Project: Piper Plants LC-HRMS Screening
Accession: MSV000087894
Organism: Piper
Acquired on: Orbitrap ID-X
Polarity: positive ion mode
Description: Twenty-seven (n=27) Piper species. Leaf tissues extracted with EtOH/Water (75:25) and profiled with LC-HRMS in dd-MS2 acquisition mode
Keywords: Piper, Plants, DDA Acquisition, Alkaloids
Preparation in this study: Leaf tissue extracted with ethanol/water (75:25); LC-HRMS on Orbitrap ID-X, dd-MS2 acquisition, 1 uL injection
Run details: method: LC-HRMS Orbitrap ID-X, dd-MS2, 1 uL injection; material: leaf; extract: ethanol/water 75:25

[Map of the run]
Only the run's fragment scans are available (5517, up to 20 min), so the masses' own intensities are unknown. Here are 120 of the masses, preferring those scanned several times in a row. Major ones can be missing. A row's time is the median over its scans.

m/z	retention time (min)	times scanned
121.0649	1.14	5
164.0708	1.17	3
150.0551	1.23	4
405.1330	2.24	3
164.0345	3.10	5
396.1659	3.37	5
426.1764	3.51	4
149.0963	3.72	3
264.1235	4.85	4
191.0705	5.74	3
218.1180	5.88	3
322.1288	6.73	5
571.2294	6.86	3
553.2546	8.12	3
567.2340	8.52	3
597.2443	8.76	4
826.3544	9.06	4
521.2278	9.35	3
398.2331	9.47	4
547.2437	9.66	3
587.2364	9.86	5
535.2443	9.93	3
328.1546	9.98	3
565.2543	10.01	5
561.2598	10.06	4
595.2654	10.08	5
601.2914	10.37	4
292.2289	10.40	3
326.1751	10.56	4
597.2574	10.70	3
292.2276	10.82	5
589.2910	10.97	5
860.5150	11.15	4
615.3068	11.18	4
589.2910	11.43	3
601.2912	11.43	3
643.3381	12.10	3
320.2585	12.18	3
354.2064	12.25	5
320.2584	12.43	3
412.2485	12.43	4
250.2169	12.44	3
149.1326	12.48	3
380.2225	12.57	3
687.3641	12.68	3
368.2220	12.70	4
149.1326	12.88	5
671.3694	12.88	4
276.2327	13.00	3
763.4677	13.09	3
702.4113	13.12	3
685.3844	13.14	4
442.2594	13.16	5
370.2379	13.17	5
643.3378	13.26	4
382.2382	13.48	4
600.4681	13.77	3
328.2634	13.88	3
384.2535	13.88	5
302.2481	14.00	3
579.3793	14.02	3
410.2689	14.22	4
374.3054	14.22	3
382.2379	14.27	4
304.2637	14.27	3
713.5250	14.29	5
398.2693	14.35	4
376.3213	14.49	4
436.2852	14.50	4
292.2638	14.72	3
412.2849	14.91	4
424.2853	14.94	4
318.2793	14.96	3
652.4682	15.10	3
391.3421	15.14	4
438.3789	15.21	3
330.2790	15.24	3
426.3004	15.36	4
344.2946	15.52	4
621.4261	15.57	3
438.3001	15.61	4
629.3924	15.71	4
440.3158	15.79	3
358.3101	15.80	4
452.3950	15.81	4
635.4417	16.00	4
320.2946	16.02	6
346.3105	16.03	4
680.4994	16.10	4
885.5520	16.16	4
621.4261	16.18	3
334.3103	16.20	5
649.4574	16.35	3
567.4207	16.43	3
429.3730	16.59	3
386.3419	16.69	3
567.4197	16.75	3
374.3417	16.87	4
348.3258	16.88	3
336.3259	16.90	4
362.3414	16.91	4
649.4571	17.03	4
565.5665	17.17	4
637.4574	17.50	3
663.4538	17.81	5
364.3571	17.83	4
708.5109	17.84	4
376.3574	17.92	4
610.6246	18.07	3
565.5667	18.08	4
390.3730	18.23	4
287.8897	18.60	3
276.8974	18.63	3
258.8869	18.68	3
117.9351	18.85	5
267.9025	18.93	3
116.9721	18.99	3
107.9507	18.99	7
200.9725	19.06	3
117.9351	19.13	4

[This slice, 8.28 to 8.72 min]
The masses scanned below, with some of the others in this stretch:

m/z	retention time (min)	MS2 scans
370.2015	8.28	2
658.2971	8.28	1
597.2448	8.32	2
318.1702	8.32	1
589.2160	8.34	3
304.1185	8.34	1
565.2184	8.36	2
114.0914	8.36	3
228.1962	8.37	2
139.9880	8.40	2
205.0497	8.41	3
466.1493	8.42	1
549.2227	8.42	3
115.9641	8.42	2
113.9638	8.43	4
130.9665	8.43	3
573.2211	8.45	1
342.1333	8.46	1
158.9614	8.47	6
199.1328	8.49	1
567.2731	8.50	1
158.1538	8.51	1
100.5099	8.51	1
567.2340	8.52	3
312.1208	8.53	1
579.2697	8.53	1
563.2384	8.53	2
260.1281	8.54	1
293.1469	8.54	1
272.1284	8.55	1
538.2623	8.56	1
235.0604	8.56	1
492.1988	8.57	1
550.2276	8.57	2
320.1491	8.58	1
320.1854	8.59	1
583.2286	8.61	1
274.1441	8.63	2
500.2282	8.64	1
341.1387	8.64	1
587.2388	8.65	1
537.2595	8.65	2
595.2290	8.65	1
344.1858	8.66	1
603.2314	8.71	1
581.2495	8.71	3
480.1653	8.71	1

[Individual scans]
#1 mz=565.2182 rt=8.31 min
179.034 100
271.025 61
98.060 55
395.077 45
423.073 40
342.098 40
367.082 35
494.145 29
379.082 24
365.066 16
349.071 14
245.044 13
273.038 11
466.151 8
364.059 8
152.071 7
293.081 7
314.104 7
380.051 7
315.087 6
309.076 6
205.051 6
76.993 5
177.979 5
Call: By mass alone: 152.071 C8H10NO2+, 98.060 C5H8NO+.

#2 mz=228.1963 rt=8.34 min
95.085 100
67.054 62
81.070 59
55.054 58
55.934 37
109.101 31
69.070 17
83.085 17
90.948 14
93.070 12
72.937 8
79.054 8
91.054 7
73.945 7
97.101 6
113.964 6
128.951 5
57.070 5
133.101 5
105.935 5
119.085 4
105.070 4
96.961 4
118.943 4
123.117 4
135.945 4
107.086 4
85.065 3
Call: Composition C13H26NO2+; not identified further.
Assigned peaks: 55.054: C4H7+; 57.070: C4H9+; 67.054: C5H7+; 69.070: C5H9+; 79.054: C6H7+; 81.070: C6H9+; 83.085: C6H11+; 91.054: C7H7+; 93.070: C7H9+; 95.085: C7H11+; 97.101: C7H13+; 105.070: C8H9+; 109.101: C8H13+; 119.085: C9H11+; 133.101: C10H13+

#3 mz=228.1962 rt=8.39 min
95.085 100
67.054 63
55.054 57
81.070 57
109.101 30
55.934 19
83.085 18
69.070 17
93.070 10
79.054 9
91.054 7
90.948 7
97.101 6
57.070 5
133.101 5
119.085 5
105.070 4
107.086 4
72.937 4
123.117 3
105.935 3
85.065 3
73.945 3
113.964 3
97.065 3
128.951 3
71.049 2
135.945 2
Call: Composition C13H26NO2+; not identified further.
Assigned peaks: 55.054: C4H7+; 57.070: C4H9+; 67.054: C5H7+; 69.070: C5H9+; 79.054: C6H7+; 81.070: C6H9+; 83.085: C6H11+; 91.054: C7H7+; 93.070: C7H9+; 95.085: C7H11+; 97.101: C7H13+; 105.070: C8H9+; 107.086: C8H11+; 109.101: C8H13+; 119.085: C9H11+; 133.101: C10H13+

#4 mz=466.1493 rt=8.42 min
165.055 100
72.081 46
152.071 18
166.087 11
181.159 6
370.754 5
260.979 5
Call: By mass alone: 152.071 C8H10NO2+, 72.081 C4H10N+.

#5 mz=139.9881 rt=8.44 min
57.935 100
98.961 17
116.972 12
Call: Likely inorganic or metal-containing ion.

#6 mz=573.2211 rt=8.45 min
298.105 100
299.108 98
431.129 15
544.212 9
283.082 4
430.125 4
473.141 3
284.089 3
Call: Composition C30H34N2NaO8+; not identified further. This ion alone may not settle the call.

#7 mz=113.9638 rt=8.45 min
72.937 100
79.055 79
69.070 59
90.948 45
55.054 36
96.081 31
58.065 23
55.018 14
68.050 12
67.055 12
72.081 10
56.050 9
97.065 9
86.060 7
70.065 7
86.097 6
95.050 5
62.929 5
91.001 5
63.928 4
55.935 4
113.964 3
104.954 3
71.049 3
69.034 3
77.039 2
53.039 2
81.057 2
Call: Unassigned.

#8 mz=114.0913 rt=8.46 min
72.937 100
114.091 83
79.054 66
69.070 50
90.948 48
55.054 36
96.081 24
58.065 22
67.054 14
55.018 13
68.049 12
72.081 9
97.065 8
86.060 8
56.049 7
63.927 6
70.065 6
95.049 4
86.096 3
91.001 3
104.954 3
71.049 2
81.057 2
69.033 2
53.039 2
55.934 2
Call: Ion C6H12NO+, likely [M+H]+ of C6H11NO; structure open.
Assigned peaks: 55.018: C3H3O+ (loss of C3H9N); 55.054: C4H7+ (loss of C2H5NO); 56.049: C3H6N+ (loss of C3H6O); 58.065: C3H8N+ (loss of C3H4O); 67.054: C5H7+ (loss of CH5NO); 68.049: C4H6N+ (loss of C2H6O); 69.070: C5H9+ (loss of CH3NO); 70.065: C4H8N+ (loss of C2H4O); 72.081: C4H10N+ (loss of C2H2O); 79.054: C6H7+ (loss of H2O + NH3); 86.060: C4H8NO+ (loss of C2H4); 96.081: C6H10N+ (loss of H2O); 97.065: C6H9O+ (loss of NH3); 114.091: precursor
Ranked candidates: Caprolactam, OC1=NCCCCC1 as [M+H]+, p=0.12; Aminocaproic acid, NCCCCCC(=O)O as [M+H-H2O]+, p=0.04; Leucine, CC(C)CC(N)C(=O)O as [M+H-H2O]+, p=0.04; 3-iminohexan-2-one, CCCC(=N)C(C)=O as [M+H]+, p=0.03; other, p=0.77

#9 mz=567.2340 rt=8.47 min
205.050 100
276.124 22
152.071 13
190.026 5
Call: By mass alone: 152.071 C8H10NO2+. Candidate ion formulas, none certain: C30H35N2O9+, score 0.30.

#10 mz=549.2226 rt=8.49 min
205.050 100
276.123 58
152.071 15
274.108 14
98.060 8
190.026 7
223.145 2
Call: By mass alone: 152.071 C8H10NO2+, 98.060 C5H8NO+. Candidate ion formulas, none certain: C30H33N2O8+, score 0.08.

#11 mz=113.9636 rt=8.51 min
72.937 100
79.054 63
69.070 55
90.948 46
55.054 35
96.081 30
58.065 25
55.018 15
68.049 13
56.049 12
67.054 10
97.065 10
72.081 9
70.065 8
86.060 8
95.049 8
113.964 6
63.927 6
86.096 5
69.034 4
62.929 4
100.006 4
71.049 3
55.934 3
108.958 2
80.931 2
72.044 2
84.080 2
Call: No annotation.

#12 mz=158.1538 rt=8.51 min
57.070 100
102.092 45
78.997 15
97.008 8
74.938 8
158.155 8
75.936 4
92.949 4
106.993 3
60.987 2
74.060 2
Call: Ion C9H20NO+, likely [M+H]+ of C9H19NO; structure open.
Assigned peaks: 57.070: C4H9+; 102.092: C5H12NO+ (loss of C4H8); 158.155: precursor
Ranked candidates for C9H19NO [M+H]+: N,N-dibutylformamide, CCCCN(C=O)CCCC, p=0.36; other, p=0.64

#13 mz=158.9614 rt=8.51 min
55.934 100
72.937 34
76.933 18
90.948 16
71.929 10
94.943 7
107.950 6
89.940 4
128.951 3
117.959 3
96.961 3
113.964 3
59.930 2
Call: Likely salt cluster ion.

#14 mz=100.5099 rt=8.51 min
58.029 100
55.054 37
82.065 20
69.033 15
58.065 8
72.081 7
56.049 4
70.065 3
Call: Not annotated.

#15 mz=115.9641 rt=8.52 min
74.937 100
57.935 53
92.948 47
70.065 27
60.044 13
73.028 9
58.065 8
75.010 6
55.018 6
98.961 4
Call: Reads as nickel adduct ion (NiC2H4NO+).

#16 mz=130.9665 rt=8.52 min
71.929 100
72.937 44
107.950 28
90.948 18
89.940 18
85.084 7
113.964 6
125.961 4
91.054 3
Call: Likely inorganic or metal-containing ion.

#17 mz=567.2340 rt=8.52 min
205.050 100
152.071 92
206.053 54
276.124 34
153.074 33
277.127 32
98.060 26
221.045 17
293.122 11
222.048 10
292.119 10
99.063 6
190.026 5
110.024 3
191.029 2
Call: By mass alone: 152.071 C8H10NO2+, 98.060 C5H8NO+. Candidate ion formulas, none certain: C30H35N2O9+, score 0.20.

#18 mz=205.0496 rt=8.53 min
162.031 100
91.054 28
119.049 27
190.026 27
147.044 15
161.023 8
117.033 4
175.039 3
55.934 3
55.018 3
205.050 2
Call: Composition C11H9O4+; not identified further. May be an in-source fragment.
Assigned peaks: 91.054: C7H7+; 119.049: C8H7O+ (loss of C3H2O3); 147.044: C9H7O2+ (loss of C2H2O2); 161.023: C9H5O3+ (loss of C2H4O); 162.031: C9H6O3+•; 190.026: C10H6O4+•; 205.050: precursor

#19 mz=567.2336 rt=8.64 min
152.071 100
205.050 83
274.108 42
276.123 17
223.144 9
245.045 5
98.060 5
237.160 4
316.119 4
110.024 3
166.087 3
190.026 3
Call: By mass alone: 152.071 C8H10NO2+. Candidate ion formulas, none certain: C30H35N2O9+, score 0.20.

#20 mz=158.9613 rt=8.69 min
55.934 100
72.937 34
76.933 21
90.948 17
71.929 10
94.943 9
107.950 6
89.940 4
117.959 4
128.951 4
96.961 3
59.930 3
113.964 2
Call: Likely salt cluster ion.

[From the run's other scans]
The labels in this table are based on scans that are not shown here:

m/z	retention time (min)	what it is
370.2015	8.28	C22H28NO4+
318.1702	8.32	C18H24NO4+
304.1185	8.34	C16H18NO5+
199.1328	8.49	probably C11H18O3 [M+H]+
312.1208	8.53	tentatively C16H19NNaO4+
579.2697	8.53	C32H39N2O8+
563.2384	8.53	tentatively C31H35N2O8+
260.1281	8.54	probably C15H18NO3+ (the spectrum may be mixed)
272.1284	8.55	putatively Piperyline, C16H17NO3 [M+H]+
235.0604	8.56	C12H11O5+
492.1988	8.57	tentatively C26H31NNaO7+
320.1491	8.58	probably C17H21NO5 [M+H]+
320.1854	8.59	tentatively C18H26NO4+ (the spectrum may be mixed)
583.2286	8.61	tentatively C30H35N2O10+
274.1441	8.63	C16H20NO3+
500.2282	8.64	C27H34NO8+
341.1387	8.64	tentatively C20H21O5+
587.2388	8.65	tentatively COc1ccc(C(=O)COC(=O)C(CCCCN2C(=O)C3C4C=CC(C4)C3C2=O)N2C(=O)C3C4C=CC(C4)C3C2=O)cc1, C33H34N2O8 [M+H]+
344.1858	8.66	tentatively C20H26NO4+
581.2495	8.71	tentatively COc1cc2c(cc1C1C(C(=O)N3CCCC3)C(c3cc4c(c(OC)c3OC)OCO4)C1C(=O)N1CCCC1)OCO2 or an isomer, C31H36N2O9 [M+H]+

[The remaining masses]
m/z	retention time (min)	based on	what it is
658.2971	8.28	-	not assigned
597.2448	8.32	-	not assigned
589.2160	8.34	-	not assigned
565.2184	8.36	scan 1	not assigned
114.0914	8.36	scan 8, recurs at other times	probably C6H11NO [M+H]+ (perhaps background, or a peak's tail)
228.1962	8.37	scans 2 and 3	C13H26NO2+
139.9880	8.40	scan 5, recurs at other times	probably an inorganic or metal-containing ion (perhaps background, or a peak's tail)
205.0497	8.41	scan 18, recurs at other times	C11H9O4+ (perhaps background, or a peak's tail)
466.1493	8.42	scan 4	not assigned
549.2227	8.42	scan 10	not assigned
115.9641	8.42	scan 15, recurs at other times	probably a nickel adduct ion (perhaps background, or a peak's tail)
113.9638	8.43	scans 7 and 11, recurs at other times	not assigned (perhaps background, or a peak's tail)
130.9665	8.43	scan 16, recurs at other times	probably an inorganic or metal-containing ion (perhaps background, or a peak's tail)
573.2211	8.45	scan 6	probably C30H34N2NaO8+
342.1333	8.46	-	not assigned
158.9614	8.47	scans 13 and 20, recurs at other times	probably a salt cluster ion (perhaps background, or a peak's tail)
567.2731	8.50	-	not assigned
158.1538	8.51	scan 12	probably C9H19NO [M+H]+
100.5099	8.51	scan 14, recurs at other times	not assigned (perhaps background, or a peak's tail)
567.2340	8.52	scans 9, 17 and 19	not assigned
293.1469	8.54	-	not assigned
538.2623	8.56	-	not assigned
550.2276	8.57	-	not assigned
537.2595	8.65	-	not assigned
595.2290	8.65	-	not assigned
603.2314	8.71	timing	probably [M+Na]+ of the molecule that gives 581.2495 (C31H36N2O9)
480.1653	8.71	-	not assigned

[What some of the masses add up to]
- At 8.71 min, 2 masses probably come from one molecule, tentatively COc1cc2c(cc1C1C(C(=O)N3CCCC3)C(c3cc4c(c(OC)c3OC)OCO4)C1C(=O)N1CCCC1)OCO2 or an isomer (C31H36N2O9): 581.2495 [M+H]+ and 603.2314 [M+Na]+.